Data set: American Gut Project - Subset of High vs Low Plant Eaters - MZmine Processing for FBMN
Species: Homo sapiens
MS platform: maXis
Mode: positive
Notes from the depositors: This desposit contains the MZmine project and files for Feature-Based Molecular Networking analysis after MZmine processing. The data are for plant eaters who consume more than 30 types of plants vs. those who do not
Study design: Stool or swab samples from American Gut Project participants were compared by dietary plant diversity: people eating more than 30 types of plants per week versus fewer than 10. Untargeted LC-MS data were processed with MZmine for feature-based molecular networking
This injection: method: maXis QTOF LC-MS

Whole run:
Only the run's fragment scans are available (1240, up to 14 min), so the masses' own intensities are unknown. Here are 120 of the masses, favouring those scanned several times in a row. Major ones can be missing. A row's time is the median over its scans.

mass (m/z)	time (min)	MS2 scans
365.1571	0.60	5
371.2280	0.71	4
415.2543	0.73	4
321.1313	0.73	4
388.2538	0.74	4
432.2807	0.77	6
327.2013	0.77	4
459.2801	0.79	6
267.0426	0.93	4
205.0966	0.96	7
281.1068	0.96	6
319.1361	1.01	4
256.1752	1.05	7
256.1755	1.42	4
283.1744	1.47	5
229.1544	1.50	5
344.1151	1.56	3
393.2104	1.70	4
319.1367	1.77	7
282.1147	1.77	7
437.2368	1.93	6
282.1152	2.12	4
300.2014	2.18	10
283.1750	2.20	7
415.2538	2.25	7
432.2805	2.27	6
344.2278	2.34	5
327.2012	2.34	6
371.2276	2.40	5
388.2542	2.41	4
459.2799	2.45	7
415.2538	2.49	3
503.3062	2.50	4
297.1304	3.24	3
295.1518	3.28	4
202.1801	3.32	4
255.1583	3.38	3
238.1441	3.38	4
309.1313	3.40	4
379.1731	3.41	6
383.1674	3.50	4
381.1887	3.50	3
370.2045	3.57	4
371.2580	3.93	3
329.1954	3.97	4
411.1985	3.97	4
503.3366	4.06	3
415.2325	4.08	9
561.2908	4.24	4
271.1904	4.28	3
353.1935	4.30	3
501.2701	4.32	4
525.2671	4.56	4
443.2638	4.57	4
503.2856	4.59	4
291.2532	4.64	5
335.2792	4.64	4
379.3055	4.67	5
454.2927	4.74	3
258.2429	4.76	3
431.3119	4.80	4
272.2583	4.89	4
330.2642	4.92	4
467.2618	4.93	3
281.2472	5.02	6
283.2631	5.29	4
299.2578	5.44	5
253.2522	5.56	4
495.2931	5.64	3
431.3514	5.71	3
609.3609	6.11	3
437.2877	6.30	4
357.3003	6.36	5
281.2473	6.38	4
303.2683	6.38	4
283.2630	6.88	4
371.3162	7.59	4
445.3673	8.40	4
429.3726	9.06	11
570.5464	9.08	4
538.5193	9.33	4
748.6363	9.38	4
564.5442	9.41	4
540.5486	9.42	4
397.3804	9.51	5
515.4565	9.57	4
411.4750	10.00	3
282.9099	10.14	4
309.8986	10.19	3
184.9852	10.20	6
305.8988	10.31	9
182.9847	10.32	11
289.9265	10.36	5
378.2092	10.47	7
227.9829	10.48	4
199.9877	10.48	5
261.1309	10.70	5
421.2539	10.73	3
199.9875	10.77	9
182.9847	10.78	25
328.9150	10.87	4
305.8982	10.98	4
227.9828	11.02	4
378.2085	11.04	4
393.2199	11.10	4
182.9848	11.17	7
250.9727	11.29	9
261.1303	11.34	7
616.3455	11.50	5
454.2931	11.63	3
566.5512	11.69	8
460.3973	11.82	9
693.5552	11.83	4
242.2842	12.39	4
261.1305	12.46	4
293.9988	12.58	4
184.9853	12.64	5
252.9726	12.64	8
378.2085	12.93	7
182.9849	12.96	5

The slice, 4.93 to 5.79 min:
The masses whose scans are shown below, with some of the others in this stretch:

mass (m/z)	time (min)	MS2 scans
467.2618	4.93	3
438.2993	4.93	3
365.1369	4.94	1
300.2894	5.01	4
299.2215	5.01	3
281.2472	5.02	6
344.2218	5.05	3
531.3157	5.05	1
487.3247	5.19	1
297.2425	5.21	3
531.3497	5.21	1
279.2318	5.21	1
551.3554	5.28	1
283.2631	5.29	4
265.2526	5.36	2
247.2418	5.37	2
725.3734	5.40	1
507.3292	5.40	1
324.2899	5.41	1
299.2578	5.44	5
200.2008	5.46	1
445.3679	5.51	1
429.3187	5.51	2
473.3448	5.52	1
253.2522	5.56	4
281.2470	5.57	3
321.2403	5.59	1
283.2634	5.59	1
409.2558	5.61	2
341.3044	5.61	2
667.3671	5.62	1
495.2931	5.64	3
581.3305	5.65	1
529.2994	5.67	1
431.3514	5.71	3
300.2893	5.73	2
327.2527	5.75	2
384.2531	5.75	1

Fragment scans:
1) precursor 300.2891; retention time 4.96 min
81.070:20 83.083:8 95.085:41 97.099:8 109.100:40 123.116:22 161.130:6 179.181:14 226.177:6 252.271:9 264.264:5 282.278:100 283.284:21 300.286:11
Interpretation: C18H38NO2+; most likely C18H37NO2 as [M+H]+. No structure assigned. (p = 0.90).
Assigned peaks: 300.286 C18H38NO2+ (precursor) | 282.278 C18H36NO+ | 123.116 C9H15+ | 109.100 C8H13+ | 95.085 C7H11+ | 81.070 C6H9+

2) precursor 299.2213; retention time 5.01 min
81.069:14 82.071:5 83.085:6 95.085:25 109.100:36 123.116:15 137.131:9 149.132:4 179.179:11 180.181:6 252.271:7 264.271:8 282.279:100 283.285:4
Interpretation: C17H31O4+; most likely C17H30O4 as [M+H]+. No structure assigned. (p = 0.85).
Assigned peaks: 179.179 C13H23+ | 137.131 C10H17+ | 123.116 C9H15+ | 109.100 C8H13+ | 95.085 C7H11+ | 83.085 C6H11+ | 81.069 C6H9+

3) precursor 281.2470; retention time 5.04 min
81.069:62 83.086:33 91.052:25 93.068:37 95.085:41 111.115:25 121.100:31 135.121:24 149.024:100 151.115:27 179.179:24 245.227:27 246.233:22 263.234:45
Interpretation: Ion formula C18H33O2+; adduct and structure open. Some main peaks are unassigned, so the spectrum may be mixed.

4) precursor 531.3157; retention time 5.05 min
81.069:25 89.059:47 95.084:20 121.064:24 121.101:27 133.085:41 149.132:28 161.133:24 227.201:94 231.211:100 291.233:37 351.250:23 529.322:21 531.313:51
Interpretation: C27H47O10+; most likely C27H46O10 as [M+H]+. No structure assigned. This scan alone may not settle the call. (p = 0.82).
Assigned peaks: 531.313 C27H47O10+ (precursor) | 351.250 C21H35O4+ | 149.132 C11H17+ | 133.085 C6H13O3+ | 121.101 C9H13+ | 121.064 C8H9O+ | 95.084 C7H11+ | 89.059 C4H9O2+ | 81.069 C6H9+

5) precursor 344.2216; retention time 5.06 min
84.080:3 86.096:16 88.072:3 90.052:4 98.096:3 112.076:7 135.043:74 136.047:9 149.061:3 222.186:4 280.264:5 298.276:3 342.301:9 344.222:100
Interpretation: [M+H]+ of C21H29NO3; a weak lead is Piperolein B, O=C(CCCCCCC=Cc1ccc2c(c1)OCO2)N1CCCCC1 or something close to it. This scan alone may not settle the call. (p = 0.66).
Assigned peaks: 344.222 C21H30NO3+ (precursor) | 135.043 C8H7O2+ | 86.096 C5H12N+ | 84.080 C5H10N+
Chance of each structure for C21H29NO3 [M+H]+: Piperolein B, O=C(CCCCCCC=Cc1ccc2c(c1)OCO2)N1CCCCC1, p=0.35 | O=C(CCCCCCCC=Cc1ccc2c(c1)OCO2)N1CCCC1, p=0.04 | something else, p=0.61

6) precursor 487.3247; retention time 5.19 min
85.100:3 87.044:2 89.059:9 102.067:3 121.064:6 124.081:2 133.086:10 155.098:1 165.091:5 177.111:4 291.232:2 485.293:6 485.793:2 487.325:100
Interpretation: Low-mass fragments fit 121.064 C8H9O+, 89.059 C4H9O2+, 87.044 C4H7O2+, 85.100 C6H13+.

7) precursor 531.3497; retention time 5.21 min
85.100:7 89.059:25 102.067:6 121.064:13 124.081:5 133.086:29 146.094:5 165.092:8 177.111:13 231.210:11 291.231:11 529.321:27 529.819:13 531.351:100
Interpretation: Low-mass fragments fit 121.064 C8H9O+.

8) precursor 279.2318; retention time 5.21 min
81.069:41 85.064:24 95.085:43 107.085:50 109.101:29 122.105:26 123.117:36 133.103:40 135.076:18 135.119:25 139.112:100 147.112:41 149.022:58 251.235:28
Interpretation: Neutral losses: CO to 251.235. Low-mass fragments fit 107.085 C8H11+, 95.085 C7H11+.

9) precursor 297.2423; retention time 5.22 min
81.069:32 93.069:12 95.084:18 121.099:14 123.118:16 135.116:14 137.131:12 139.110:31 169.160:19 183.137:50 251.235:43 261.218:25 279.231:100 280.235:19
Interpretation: C18H33O3+; most likely C18H32O3 as [M+H]+. No structure assigned. (p = 0.82).
Assigned peaks: 279.231 C18H31O2+ | 251.235 C17H31O+ | 183.137 C11H19O2+ | 139.110 C9H15O+ | 137.131 C10H17+ | 135.116 C10H15+ | 95.084 C7H11+ | 93.069 C7H9+ | 81.069 C6H9+

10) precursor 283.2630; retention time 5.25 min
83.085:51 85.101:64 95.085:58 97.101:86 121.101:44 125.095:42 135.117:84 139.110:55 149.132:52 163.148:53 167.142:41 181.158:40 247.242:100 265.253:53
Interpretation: Ion formula C18H35O2+; adduct and structure open. (p = 1.00).
Assigned peaks: 181.158 C12H21O+ | 167.142 C11H19O+ | 149.132 C11H17+ | 139.110 C9H15O+ | 135.117 C10H15+ | 125.095 C8H13O+ | 121.101 C9H13+ | 97.101 C7H13+ | 95.085 C7H11+ | 85.101 C6H13+ | 83.085 C6H11+

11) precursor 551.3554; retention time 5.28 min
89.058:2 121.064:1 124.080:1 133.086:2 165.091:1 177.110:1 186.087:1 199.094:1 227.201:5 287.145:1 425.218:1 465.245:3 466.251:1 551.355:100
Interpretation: C29H52NaO8+; most likely C29H52O8 as [M+Na]+. No structure assigned. This scan alone may not settle the call. (p = 0.90).
Assigned peaks: 551.355 C29H52NaO8+ (precursor) | 466.251 C23H39NaO8+• | 287.145 C12H24NaO6+ | 199.094 C8H16NaO4+ | 121.064 C8H9O+
Chance of each structure for C29H52O8 [M+Na]+: CCCCCCC(C)(C)c1ccc(OCCOCCOCCOCCOCCOCCOCCO)cc1, p=0.39 | CCC(C)(C)CC(C)(C)c1ccc(OCCOCCOCCOCCOCCOCCOCCO)cc1 (in silico), p=0.03 | something else, p=0.58

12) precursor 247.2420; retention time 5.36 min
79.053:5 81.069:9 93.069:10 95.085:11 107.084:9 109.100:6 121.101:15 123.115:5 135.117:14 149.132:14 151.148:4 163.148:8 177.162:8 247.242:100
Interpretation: Ion formula C18H31+; adduct and structure open. (p = 1.00).
Assigned peaks: 247.242 C18H31+ (precursor) | 177.162 C13H21+ | 163.148 C12H19+ | 151.148 C11H19+ | 149.132 C11H17+ | 135.117 C10H15+ | 123.115 C9H15+ | 121.101 C9H13+ | 109.100 C8H13+ | 107.084 C8H11+ | 95.085 C7H11+ | 93.069 C7H9+ | 81.069 C6H9+

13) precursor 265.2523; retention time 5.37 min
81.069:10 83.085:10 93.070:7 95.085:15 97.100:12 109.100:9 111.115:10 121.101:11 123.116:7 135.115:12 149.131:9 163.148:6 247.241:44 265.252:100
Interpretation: Ion formula C18H33O+; adduct and structure open. (p = 1.00). Class: Fatty Acyls.
Assigned peaks: 265.252 C18H33O+ (precursor) | 247.241 C18H31+ | 163.148 C12H19+ | 149.131 C11H17+ | 135.115 C10H15+ | 123.116 C9H15+ | 121.101 C9H13+ | 111.115 C8H15+ | 109.100 C8H13+ | 97.100 C7H13+ | 95.085 C7H11+ | 93.070 C7H9+ | 83.085 C6H11+ | 81.069 C6H9+

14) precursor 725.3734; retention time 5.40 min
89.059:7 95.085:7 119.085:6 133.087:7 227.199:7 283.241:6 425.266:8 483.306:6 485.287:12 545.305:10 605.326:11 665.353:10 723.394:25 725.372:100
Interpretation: Ion formula probably C37H57O14+.

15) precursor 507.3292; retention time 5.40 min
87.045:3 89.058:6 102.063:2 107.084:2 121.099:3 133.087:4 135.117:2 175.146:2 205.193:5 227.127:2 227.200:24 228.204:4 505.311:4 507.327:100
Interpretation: Ion formula probably C27H48NaO7+.

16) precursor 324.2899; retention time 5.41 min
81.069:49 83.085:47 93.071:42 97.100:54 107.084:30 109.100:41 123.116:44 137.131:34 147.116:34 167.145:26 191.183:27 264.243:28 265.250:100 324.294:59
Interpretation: Ion formula probably C20H38NO2+.

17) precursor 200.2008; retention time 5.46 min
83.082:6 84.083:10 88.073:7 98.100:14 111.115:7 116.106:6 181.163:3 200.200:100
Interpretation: C12H26NO+; most likely C12H25NO as [M+H]+. No structure assigned.

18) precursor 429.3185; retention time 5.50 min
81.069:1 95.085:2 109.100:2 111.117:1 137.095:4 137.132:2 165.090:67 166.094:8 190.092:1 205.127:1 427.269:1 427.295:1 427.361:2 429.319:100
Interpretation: [M+Na]+ of C22H46O6; a weak lead is Laureth-5, CCCCCCCCCCCCOCCOCCOCCOCCOCCO or something close to it. This ion alone may not settle the call. (p = 0.69).
Assigned peaks: 429.319 C22H46NaO6+ (precursor) | 165.090 C10H13O2+ | 137.095 C9H13O+

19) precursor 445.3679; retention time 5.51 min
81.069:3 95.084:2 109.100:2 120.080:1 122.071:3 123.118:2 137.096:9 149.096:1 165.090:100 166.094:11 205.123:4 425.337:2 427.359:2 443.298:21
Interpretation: C29H49O3+; most likely C29H48O3 as [M+H]+. No structure assigned. (p = 0.89).
Assigned peaks: 165.090 C10H13O2+ | 137.096 C9H13O+
Chance of each structure for C29H48O3 [M+H]+: Cc1c(C)c2c(c(C)c1O)CCC(C)(CCCC(C)CCCC(C)CCCC(C)C=O)O2 (in silico), p=0.09 | Cc1c(C)c2c(c(C)c1O)CCC(C)(CCCC(C)CCCC(C)CCCC1(C)CO1)O2 (in silico), p=0.04 | Cc1c(C)c2c(c(C)c1O)CC(=O)C(C)(CCCC(C)CCCC(C)CCCC(C)C)O2, p=0.03 | something else, p=0.84

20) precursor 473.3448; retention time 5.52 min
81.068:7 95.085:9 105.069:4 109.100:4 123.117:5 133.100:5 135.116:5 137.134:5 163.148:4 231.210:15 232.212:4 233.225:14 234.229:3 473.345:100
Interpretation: C24H50NaO7+; most likely C24H50O7 as [M+Na]+. No structure assigned. (p = 0.83). Class: Organooxygen compounds. This ion alone may not settle the call.
Assigned peaks: 473.345 C24H50NaO7+ (precursor) | 233.225 C17H29+ | 231.210 C17H27+ | 163.148 C12H19+ | 135.116 C10H15+ | 133.100 C10H13+ | 123.117 C9H15+ | 109.100 C8H13+ | 105.069 C8H9+ | 95.085 C7H11+

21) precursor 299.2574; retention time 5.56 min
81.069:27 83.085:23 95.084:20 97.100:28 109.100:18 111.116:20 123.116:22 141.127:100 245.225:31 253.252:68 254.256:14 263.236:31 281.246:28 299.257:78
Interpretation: Ion formula C18H35O3+; adduct and structure open. (p = 1.00). Class: Fatty Acyls.
Assigned peaks: 299.257 C18H35O3+ (precursor) | 281.246 C18H33O2+ | 263.236 C18H31O+ | 253.252 C17H33O+ | 245.225 C18H29+ | 141.127 C9H17O+ | 123.116 C9H15+ | 111.116 C8H15+ | 109.100 C8H13+ | 97.100 C7H13+ | 95.084 C7H11+ | 83.085 C6H11+ | 81.069 C6H9+

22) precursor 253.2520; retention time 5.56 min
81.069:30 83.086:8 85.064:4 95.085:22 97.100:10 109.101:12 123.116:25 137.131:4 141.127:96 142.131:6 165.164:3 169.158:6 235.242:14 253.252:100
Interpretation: C17H33O+; most likely C17H32O as [M+H]+. No structure assigned. (p = 0.90).
Assigned peaks: 253.252 C17H33O+ (precursor) | 235.242 C17H31+ | 169.158 C11H21O+ | 141.127 C9H17O+ | 123.116 C9H15+ | 109.101 C8H13+ | 95.085 C7H11+ | 83.086 C6H11+ | 81.069 C6H9+

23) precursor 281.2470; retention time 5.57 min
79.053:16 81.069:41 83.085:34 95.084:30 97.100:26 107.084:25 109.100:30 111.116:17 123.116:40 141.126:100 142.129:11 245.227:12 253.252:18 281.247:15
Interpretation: Ion formula C18H33O2+; adduct and structure open. (p = 1.00).
Assigned peaks: 281.247 C18H33O2+ (precursor) | 141.126 C9H17O+ | 123.116 C9H15+ | 111.116 C8H15+ | 109.100 C8H13+ | 97.100 C7H13+ | 95.084 C7H11+ | 83.085 C6H11+ | 81.069 C6H9+ | 79.053 C6H7+

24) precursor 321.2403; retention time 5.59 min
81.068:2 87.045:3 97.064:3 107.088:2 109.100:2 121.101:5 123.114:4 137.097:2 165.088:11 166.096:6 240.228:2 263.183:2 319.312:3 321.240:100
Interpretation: Low-mass fragments fit 166.096 C8H12N3O+, 97.064 C6H9O+.

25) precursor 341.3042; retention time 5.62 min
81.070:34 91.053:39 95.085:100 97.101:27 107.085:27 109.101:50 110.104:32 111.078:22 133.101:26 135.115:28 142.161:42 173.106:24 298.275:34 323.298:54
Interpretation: Ion formula C21H41O3+; adduct and structure open. This ion alone may not settle the call.

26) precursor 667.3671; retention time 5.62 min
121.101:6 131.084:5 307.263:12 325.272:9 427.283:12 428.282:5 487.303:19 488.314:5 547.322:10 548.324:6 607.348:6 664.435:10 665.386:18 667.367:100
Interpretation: Low-mass fragments fit 121.101 C9H13+.

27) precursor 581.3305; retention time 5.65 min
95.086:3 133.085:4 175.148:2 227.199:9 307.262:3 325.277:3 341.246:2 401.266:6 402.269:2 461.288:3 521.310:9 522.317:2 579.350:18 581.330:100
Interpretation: Neutral losses: C6H12O6 to 401.266. Low-mass fragments fit 133.085 C6H13O3+.

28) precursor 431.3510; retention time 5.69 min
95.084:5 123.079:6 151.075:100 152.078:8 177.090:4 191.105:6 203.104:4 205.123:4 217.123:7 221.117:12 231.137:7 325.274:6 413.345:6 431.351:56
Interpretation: C28H47O3+; most likely C28H46O3 as [M+H]+. No structure assigned. (p = 0.84). Class: Prenol lipids.
Assigned peaks: 431.351 C28H47O3+ (precursor) | 231.137 C15H19O2+ | 191.105 C12H15O2+ | 177.090 C11H13O2+ | 151.075 C9H11O2+ | 123.079 C8H11O+ | 95.084 C7H11+
Chance of each structure for C28H46O3 [M+H]+: Cc1c(O)cc2c(c1C)OC(C)(C(=O)CCC(C)CCCC(C)CCCC(C)C)CC2 (in silico), p=0.08 | Cc1c(O)cc2c(c1C)OC(C)(CCCC(C)CCCC(C)CCCC(C)C)CC2=O, p=0.04 | something else, p=0.88

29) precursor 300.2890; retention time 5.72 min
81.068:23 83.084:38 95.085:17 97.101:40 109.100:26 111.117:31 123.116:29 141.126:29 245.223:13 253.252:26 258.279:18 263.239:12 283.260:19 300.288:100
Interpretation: Ion formula probably C18H38NO2+. (p = 0.80).
Assigned peaks: 300.288 C18H38NO2+ (precursor) | 253.252 C17H33O+ | 141.126 C9H17O+ | 123.116 C9H15+ | 111.117 C8H15+ | 109.100 C8H13+ | 97.101 C7H13+ | 95.085 C7H11+ | 83.084 C6H11+ | 81.068 C6H9+

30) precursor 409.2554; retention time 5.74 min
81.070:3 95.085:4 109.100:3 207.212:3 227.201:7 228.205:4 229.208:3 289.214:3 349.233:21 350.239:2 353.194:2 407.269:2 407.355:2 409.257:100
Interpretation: Neutral losses: C2H4O2 to 349.233. Low-mass fragments fit 109.100 C8H13+, 95.085 C7H11+, 81.070 C6H9+.

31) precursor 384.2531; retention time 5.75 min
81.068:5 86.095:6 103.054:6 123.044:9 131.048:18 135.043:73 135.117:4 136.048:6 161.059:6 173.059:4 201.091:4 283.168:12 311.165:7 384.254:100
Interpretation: Tentative formulas, best first: C24H34NO3+, score 0.82. Top candidate: [M+H]+ of C24H33NO3. Under C24H34NO3+: peaks explained: 283.168 C19H23O2+, 201.091 C13H13O2+, 173.059 C11H9O2+, 161.059 C10H9O2+, 135.043 C8H7O2+, 131.048 C9H7O+, 123.044 C7H7O2+, 103.054 C8H7+, 86.095 C5H12N+.

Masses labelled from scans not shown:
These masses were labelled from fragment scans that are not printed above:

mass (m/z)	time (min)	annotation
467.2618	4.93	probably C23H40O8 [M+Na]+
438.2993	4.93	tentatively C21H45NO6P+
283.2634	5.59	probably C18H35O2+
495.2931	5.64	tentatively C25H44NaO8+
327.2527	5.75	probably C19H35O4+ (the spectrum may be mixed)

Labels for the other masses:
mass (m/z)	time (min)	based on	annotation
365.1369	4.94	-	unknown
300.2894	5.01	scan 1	probably C18H37NO2 [M+H]+
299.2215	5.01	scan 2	probably C17H30O4 [M+H]+
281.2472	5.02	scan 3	probably C18H33O2+ (the spectrum may be mixed)
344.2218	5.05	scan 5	tentatively Piperolein B or an isomer, C21H29NO3 [M+H]+
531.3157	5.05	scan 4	probably C27H46O10 [M+H]+
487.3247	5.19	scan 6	unknown
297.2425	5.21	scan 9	probably C18H32O3 [M+H]+
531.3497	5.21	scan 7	unknown
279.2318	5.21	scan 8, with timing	probably [M+H-H2O]+ of the molecule that gives 297.2425 (C18H32O3)
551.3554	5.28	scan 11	probably C29H52O8 [M+Na]+
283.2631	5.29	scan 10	C18H35O2+
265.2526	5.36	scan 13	C18H33O+
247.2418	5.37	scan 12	C18H31+
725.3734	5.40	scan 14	tentatively C37H57O14+
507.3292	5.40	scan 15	tentatively C27H48NaO7+
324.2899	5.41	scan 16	tentatively C20H38NO2+
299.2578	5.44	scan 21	C18H35O3+
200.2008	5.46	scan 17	probably C12H25NO [M+H]+
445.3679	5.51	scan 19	probably C29H48O3 [M+H]+
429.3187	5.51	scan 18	tentatively Laureth-5 or an isomer, C22H46O6 [M+Na]+, usually a lab contaminant
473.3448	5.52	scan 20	probably C24H50O7 [M+Na]+
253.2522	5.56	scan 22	probably C17H32O [M+H]+
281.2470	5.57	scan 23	C18H33O2+
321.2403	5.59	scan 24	unknown
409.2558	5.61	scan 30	unknown
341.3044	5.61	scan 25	probably C21H41O3+
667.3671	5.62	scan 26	unknown
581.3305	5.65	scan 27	unknown
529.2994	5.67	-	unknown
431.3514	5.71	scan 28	probably C28H46O3 [M+H]+
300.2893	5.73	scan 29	tentatively C18H38NO2+
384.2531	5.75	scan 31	unknown

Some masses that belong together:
- At 5.21 min, 2 masses probably come from one molecule, C18H32O3: 297.2425 [M+H]+ and 279.2318 [M+H-H2O]+.